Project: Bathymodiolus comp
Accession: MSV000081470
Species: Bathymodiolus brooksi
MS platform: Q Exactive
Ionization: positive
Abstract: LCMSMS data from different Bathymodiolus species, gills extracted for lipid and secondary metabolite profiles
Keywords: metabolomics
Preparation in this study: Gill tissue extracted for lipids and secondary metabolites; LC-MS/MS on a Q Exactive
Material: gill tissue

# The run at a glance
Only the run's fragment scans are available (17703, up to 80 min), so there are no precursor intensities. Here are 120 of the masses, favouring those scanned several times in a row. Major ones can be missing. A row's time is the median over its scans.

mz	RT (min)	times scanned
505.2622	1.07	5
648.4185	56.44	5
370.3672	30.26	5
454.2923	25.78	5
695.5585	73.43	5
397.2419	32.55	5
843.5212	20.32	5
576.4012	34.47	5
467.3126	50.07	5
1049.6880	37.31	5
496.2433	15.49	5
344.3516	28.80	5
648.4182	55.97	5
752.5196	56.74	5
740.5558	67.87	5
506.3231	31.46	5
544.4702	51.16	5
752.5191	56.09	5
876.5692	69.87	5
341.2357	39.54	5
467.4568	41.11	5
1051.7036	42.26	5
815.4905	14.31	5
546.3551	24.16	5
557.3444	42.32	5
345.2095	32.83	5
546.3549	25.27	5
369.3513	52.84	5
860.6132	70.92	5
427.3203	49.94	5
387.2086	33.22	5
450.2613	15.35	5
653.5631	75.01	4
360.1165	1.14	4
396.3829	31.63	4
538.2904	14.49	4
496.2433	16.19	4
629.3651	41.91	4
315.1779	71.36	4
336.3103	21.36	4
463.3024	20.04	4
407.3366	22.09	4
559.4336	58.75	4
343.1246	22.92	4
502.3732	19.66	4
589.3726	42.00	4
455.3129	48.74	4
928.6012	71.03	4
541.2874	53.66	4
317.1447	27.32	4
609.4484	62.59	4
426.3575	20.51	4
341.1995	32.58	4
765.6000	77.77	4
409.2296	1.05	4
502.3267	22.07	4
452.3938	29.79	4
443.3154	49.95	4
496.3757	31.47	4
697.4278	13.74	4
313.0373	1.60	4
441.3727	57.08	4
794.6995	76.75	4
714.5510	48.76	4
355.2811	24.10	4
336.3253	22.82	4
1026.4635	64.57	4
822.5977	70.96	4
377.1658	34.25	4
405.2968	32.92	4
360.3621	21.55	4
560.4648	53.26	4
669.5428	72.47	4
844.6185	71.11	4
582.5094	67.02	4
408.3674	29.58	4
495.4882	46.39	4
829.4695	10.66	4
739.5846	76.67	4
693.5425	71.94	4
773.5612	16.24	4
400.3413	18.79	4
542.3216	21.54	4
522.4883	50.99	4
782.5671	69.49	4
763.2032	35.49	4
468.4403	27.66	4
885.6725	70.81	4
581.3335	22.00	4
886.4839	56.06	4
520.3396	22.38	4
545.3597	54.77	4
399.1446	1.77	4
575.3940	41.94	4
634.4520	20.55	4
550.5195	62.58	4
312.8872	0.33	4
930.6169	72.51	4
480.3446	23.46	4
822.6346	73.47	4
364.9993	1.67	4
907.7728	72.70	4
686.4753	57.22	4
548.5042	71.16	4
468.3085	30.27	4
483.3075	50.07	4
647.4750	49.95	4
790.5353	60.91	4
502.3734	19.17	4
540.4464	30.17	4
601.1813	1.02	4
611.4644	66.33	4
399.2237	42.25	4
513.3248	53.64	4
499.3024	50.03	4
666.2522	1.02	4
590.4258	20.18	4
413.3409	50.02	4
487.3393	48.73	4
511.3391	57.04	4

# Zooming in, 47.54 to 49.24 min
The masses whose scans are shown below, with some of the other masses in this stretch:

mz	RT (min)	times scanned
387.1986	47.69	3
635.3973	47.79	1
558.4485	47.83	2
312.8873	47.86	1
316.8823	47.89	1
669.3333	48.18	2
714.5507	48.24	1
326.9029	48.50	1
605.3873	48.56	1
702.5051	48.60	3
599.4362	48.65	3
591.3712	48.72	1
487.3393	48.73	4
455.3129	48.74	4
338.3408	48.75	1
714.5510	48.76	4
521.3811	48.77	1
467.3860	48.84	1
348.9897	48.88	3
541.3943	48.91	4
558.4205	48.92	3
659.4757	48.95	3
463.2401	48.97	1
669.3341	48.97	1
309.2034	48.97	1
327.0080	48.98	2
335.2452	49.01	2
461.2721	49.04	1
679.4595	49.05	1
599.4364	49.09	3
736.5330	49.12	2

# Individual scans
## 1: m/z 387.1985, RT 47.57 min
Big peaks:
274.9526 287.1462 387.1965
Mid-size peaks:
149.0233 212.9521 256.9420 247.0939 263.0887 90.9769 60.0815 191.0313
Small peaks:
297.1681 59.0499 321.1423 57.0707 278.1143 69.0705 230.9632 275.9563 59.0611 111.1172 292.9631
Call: By mass alone: 149.0233 C8H5O3+, 111.1172 C8H15+, 69.0705 C5H9+, 60.0815 C3H10N+, 59.0499 C3H7O+. Possible markers: 149.0233 (phthalate). Formula: undetermined. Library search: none.

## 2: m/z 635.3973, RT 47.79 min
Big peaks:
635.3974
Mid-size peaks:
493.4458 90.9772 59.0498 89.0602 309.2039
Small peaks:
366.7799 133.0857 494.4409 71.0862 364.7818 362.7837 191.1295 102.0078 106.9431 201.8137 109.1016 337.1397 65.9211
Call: By mass alone: 109.1016 C8H13+, 89.0602 C4H9O2+, 71.0862 C5H11+, 59.0498 C3H7O+. Possible markers: 89.0602 (polyethylene glycol unit). Formula: undetermined. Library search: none.

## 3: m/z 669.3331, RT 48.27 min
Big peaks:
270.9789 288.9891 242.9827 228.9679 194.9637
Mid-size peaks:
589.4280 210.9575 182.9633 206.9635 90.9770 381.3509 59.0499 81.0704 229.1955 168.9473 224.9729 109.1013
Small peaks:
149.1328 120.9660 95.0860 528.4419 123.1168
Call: By mass alone: 149.1328 C11H17+, 123.1168 C9H15+, 109.1013 C8H13+, 95.0860 C7H11+, 81.0704 C6H9+. Formula: undetermined. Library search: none.

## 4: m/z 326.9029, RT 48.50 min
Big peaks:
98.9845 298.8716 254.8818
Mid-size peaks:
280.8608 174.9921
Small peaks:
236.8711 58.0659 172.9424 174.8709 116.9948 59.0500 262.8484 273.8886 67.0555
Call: Reads as inorganic or metal-containing ion.

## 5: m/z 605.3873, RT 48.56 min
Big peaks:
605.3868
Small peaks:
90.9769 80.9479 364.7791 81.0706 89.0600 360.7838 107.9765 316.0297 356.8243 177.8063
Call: By mass alone: 89.0600 C4H9O2+, 81.0706 C6H9+. Possible markers: 89.0600 (polyethylene glycol unit). Formula: undetermined. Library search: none.

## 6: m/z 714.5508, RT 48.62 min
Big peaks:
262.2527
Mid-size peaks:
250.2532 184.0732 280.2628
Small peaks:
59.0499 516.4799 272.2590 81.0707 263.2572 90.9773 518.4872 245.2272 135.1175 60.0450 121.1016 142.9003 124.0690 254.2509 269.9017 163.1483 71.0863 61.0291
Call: Probably HexCer 34:2;O3, C40H75NO9, as [M+H]+.
Fragment ions:
- 516.4799: C34H62NO2+
- 262.2527: C18H32N+
- 250.2532: C17H32N+
- 59.0499: C3H7O+

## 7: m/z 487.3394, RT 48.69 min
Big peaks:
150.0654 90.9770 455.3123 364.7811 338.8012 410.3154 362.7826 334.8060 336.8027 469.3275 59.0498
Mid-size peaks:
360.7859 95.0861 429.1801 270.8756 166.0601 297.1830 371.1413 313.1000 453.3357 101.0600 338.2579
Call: Tentative composition C28H48NaO5+.

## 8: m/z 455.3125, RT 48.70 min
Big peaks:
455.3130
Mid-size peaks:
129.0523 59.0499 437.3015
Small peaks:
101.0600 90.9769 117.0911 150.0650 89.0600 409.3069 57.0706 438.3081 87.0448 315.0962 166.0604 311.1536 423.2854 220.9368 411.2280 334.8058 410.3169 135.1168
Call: Tentative composition C27H44NaO4+. Another ion of the same compound would help confirm this.
Fragment ions:
- 455.3130: C27H44NaO4+ (precursor)
- 135.1168: C10H15+
- 129.0523: C4H10NaO3+
- 117.0911: C6H13O2+
- 101.0600: C5H9O2+
- 87.0448: C4H7O2+
- 59.0499: C3H7O+
- 57.0706: C4H9+

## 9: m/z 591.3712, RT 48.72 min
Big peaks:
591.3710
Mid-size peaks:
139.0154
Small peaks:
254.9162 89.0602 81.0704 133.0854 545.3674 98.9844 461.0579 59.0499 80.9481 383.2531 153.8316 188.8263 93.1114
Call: Mass differences fit CH2O2 to 545.3674. By mass alone: 89.0602 C4H9O2+, 81.0704 C6H9+, 59.0499 C3H7O+. Possible markers: 89.0602 (polyethylene glycol unit). Formula: undetermined. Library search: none.

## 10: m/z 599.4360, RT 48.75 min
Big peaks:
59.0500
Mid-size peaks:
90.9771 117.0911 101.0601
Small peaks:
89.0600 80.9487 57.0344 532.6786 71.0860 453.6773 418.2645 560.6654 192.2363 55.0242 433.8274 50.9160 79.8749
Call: [M+H]+ of C30H62O11; a weak lead is CC(O)COC(C)COC(C)COC(C)COC(C)COCC(C)OCC(C)OCC(C)OCC(C)OCC(C)O or something close to it.
Fragment ions:
- 117.0911: C6H13O2+
- 101.0601: C5H9O2+
- 89.0600: C4H9O2+
- 71.0860: C5H11+
- 59.0500: C3H7O+
- 57.0344: C3H5O+

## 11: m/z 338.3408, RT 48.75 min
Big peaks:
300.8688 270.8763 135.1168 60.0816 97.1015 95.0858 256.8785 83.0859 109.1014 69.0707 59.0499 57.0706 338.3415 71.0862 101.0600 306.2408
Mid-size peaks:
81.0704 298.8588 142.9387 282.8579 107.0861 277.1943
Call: Ion formula C22H44NO+; adduct and structure open.
Fragment ions:
- 338.3415: C22H44NO+ (precursor)
- 135.1168: C10H15+
- 109.1014: C8H13+
- 107.0861: C8H11+
- 97.1015: C7H13+
- 95.0858: C7H11+
- 83.0859: C6H11+
- 81.0704: C6H9+
- 71.0862: C5H11+
- 69.0707: C5H9+
- 60.0816: C3H10N+
- 59.0499: C3H7O+
- 57.0706: C4H9+

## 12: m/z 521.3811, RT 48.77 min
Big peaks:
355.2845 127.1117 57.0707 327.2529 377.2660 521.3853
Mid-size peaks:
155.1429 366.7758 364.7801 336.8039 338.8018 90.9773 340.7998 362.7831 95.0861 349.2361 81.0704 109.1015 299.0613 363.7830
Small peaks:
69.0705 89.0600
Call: Likely formula C29H54O6 ([M+Na]+, ion C29H54NaO6+).
Fragment ions:
- 521.3853: C29H54NaO6+ (precursor)
- 377.2660: C21H38NaO4+
- 355.2845: C21H39O4+
- 349.2361: C19H34NaO4+
- 327.2529: C19H35O4+
- 155.1429: C10H19O+
- 127.1117: C8H15O+
- 109.1015: C8H13+
- 95.0861: C7H11+
- 81.0704: C6H9+
- 69.0705: C5H9+
- 57.0707: C4H9+

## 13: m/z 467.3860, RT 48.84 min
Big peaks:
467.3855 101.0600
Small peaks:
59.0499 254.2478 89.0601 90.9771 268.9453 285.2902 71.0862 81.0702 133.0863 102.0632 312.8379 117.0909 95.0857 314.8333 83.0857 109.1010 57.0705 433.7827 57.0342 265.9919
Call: By mass alone: 101.0600 C5H9O2+, 89.0601 C4H9O2+. Formula: undetermined. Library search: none.

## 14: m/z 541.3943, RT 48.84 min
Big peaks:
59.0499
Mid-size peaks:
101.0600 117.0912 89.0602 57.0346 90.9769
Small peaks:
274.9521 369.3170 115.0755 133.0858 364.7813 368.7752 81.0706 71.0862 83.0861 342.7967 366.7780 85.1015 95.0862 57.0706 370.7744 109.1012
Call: Tentatively PPG (9), CC(O)COC(C)COC(C)COC(C)COC(C)COC(C)COC(C)COC(C)COC(C)CO (C27H56O10, [M+H]+).
Possible structures for C27H56O10 [M+H]+ (probability):
- PPG (9), CC(O)COC(C)COC(C)COC(C)COC(C)COC(C)COC(C)COC(C)COC(C)CO, p=63%
- other, p=37%
Fragment ions:
- 117.0912: C6H13O2+
- 101.0600: C5H9O2+
- 89.0602: C4H9O2+
- 59.0499: C3H7O+
- 57.0346: C3H5O+

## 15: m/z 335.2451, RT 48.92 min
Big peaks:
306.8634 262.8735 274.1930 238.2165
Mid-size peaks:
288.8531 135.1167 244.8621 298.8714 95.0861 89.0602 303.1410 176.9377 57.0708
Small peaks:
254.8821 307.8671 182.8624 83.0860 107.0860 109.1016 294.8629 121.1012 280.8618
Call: By mass alone: 135.1167 C10H15+, 121.1012 C9H13+, 109.1016 C8H13+, 107.0860 C8H11+, 95.0861 C7H11+, 89.0602 C4H9O2+, 83.0860 C6H11+. Formula: undetermined. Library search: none.

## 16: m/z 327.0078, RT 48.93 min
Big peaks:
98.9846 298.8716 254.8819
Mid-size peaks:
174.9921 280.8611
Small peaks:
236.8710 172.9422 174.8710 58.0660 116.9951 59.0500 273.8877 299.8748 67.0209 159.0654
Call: Tentative composition C9H19Cl3O4P+.

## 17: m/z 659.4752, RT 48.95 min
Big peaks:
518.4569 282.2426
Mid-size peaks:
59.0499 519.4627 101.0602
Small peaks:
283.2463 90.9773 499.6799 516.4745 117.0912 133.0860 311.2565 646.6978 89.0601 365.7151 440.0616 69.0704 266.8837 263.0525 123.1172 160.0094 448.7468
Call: Probably PE-Cer 33:3;O3, C35H67N2O7P, as [M+H]+.
Fragment ions:
- 518.4569: C33H60NO3+
- 282.2426: C17H32NO2+
- 101.0602: C5H9O2+
- 59.0499: C3H7O+

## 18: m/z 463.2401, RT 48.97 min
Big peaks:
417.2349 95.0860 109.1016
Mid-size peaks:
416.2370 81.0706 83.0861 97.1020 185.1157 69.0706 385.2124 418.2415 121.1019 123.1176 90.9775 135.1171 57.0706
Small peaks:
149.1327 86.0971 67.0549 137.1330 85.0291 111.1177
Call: Mass differences fit CH2O2 to 417.2349. By mass alone: 149.1327 C11H17+, 137.1330 C10H17+, 135.1171 C10H15+, 123.1176 C9H15+, 121.1019 C9H13+, 111.1177 C8H15+, 109.1016 C8H13+, 97.1020 C7H13+, 95.0860 C7H11+, 86.0971 C5H12N+, 85.0291 C4H5O2+, 83.0861 C6H11+, 81.0706 C6H9+, 67.0549 C5H7+. Formula: undetermined. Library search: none.

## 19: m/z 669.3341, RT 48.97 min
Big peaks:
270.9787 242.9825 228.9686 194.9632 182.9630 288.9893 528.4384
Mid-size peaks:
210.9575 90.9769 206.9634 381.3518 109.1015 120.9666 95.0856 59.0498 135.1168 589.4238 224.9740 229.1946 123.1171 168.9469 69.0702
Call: By mass alone: 135.1168 C10H15+, 123.1171 C9H15+, 109.1015 C8H13+, 95.0856 C7H11+, 69.0702 C5H9+, 59.0498 C3H7O+. Formula: undetermined. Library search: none.

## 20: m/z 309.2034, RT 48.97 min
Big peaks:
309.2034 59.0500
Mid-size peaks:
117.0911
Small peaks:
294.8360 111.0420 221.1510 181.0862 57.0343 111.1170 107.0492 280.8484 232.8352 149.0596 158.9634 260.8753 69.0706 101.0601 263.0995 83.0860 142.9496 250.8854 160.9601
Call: [M+Na]+ of C16H30O4; a weak lead is 2,2,4-Trimethyl-1,3-pentadienol diisobutyrate, CC(C)C(=O)OCC(C)(C)C(OC(=O)C(C)C)C(C)C or something close to it.
Possible structures for C16H30O4 [M+Na]+ (probability):
- 2,2,4-Trimethyl-1,3-pentadienol diisobutyrate, CC(C)C(=O)OCC(C)(C)C(OC(=O)C(C)C)C(C)C, p=30%
- other, p=70%
Fragment ions:
- 309.2034: C16H30NaO4+ (precursor)
- 221.1510: C12H22NaO2+
- 117.0911: C6H13O2+
- 111.1170: C8H15+
- 111.0420: C4H8NaO2+
- 107.0492: C7H7O+
- 59.0500: C3H7O+
- 57.0343: C3H5O+

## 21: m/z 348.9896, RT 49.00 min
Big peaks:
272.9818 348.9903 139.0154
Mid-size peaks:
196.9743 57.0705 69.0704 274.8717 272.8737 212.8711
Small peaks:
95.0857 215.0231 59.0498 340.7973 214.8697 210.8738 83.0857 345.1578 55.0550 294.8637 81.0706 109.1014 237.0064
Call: [M+Na]+ of C9H18Cl3O4P; probably Tris(1-chloro-2-propyl)phosphate, CC(CCl)OP(=O)(OC(C)CCl)OC(C)CCl or a near isomer.
Possible structures for C9H18Cl3O4P [M+Na]+ (probability):
- Tris(1-chloro-2-propyl)phosphate, CC(CCl)OP(=O)(OC(C)CCl)OC(C)CCl, p=29%
- Tris(3-chloropropyl) phosphate, O=P(OCCCCl)(OCCCCl)OCCCCl, p=5%
- bis(1-chloropropan-2-yl) 2-chloropropyl phosphate, CC(Cl)COP(=O)(OC(C)CCl)OC(C)CCl, p=4%
- Tris(2-chloropropyl) phosphate, CC(Cl)COP(=O)(OCC(C)Cl)OCC(C)Cl, p=3%
- other, p=59%
Fragment ions:
- 348.9903: C9H18Cl3NaO4P+ (precursor)
- 272.9818: C6H13Cl2NaO4P+
- 215.0231: C6H13ClO4P+
- 109.1014: C8H13+
- 95.0857: C7H11+
- 83.0857: C6H11+
- 81.0706: C6H9+
- 69.0704: C5H9+
- 59.0498: C3H7O+
- 57.0705: C4H9+
- 55.0550: C4H7+

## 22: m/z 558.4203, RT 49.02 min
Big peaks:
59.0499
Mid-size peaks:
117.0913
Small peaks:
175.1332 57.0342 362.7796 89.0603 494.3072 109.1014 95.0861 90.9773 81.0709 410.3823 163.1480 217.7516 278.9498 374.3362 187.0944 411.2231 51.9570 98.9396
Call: Tentatively PPG (9), CC(O)COC(C)COC(C)COC(C)COC(C)COC(C)COC(C)COC(C)COC(C)CO (C27H56O10, [M+NH4]+). Class: Organooxygen compounds.
Possible structures for C27H56O10 [M+NH4]+ (probability):
- PPG (9), CC(O)COC(C)COC(C)COC(C)COC(C)COC(C)COC(C)COC(C)COC(C)CO, p=57%
- other, p=43%
Fragment ions:
- 175.1332: C9H19O3+
- 117.0913: C6H13O2+
- 109.1014: C8H13+
- 89.0603: C4H9O2+
- 59.0499: C3H7O+
- 57.0342: C3H5O+

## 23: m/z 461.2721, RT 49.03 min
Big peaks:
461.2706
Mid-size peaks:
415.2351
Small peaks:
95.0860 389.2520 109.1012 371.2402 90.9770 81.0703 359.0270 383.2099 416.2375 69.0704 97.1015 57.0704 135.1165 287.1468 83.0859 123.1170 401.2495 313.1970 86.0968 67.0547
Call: Tentative composition C21H42NaO9+. This spectrum alone may not be enough to confirm it.
Fragment ions:
- 461.2706: C21H42NaO9+ (precursor)
- 389.2520: C18H38NaO7+
- 371.2402: C18H36NaO6+
- 287.1468: C12H24NaO6+
- 135.1165: C10H15+
- 123.1170: C9H15+
- 109.1012: C8H13+
- 97.1015: C7H13+
- 95.0860: C7H11+
- 83.0859: C6H11+
- 81.0703: C6H9+
- 69.0704: C5H9+
- 67.0547: C5H7+
- 57.0704: C4H9+

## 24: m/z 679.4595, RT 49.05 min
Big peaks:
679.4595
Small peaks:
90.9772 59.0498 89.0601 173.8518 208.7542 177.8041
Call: Ion formula C33H68NaO12+; adduct and structure open. Another ion of the same compound would help confirm this.

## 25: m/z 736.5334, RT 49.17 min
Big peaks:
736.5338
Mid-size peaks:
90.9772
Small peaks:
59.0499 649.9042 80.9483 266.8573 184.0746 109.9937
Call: Ion formula C40H75NNaO9+; adduct and structure open. Another ion of the same compound would help confirm this.

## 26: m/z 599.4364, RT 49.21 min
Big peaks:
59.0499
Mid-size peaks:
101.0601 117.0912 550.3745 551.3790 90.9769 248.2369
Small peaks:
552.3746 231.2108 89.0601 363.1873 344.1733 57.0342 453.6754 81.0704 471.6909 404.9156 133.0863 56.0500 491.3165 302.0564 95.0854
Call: [M+H]+ of C30H62O11; probably PPG (10), CC(O)COC(C)COC(C)COC(C)COC(C)COC(C)COC(C)COC(C)COC(C)COC(C)CO or a near isomer. Class: Organooxygen compounds.
Possible structures for C30H62O11 [M+H]+ (probability):
- PPG (10), CC(O)COC(C)COC(C)COC(C)COC(C)COC(C)COC(C)COC(C)COC(C)COC(C)CO, p=26%
- CC(O)COC(C)COC(C)COC(C)COC(C)COCC(C)OCC(C)OCC(C)OCC(C)OCC(C)O, p=3%
- other, p=71%
Fragment ions:
- 551.3790: C28H55O10+
- 231.2108: C17H27+
- 133.0863: C6H13O3+
- 117.0912: C6H13O2+
- 101.0601: C5H9O2+
- 89.0601: C4H9O2+
- 81.0704: C6H9+
- 59.0499: C3H7O+
- 57.0342: C3H5O+

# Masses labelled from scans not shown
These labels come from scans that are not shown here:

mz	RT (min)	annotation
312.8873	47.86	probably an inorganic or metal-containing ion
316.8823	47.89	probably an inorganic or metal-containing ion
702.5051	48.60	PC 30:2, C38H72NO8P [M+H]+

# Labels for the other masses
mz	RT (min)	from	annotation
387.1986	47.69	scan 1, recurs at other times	unknown (perhaps background, or a peak's tail)
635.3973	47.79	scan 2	unknown
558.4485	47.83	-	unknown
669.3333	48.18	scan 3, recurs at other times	unknown (perhaps background, or a peak's tail)
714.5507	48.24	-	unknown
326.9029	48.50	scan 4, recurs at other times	probably an inorganic or metal-containing ion (perhaps background, or a peak's tail)
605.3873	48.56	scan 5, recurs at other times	unknown (perhaps background, or a peak's tail)
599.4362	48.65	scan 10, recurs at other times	tentatively CC(O)COC(C)COC(C)COC(C)COC(C)COCC(C)OCC(C)OCC(C)OCC(C)OCC(C)O or an isomer, C30H62O11 [M+H]+, usually a lab contaminant (perhaps background, or a peak's tail)
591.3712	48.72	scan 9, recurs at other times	unknown (perhaps background, or a peak's tail)
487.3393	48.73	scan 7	tentatively C28H48NaO5+
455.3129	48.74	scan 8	tentatively C27H44NaO4+
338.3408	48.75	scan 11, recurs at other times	C22H44NO+ (perhaps background, or a peak's tail)
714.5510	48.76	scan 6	likely HexCer 34:2;O3, C40H75NO9 [M+H]+
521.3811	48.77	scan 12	probably C29H54O6 [M+Na]+
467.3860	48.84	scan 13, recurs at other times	unknown (perhaps background, or a peak's tail)
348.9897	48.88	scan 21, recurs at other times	likely Tris(1-chloro-2-propyl)phosphate or an isomer, C9H18Cl3O4P [M+Na]+, usually a lab contaminant (perhaps background, or a peak's tail)
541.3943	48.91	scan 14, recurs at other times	tentatively PPG (9), C27H56O10 [M+H]+, usually a lab contaminant (perhaps background, or a peak's tail)
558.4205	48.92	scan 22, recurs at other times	tentatively PPG (9), C27H56O10 [M+NH4]+, usually a lab contaminant (perhaps background, or a peak's tail)
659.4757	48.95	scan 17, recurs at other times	likely PE-Cer 33:3;O3, C35H67N2O7P [M+H]+ (perhaps background, or a peak's tail)
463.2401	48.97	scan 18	unknown
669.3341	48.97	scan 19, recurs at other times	unknown (perhaps background, or a peak's tail)
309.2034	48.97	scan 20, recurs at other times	tentatively 2,2,4-Trimethyl-1,3-pentadienol diisobutyrate or an isomer, C16H30O4 [M+Na]+, usually a lab contaminant (perhaps background, or a peak's tail)
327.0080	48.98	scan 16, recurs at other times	tentatively C9H19Cl3O4P+ (perhaps background, or a peak's tail)
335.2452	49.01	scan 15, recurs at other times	unknown (perhaps background, or a peak's tail)
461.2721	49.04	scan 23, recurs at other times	tentatively C21H42NaO9+ (perhaps background, or a peak's tail)
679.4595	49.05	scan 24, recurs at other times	probably C33H68NaO12+ (perhaps background, or a peak's tail)
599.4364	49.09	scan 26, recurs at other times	likely PPG (10) or an isomer, C30H62O11 [M+H]+, usually a lab contaminant (perhaps background, or a peak's tail)
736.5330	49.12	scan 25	probably C40H75NNaO9+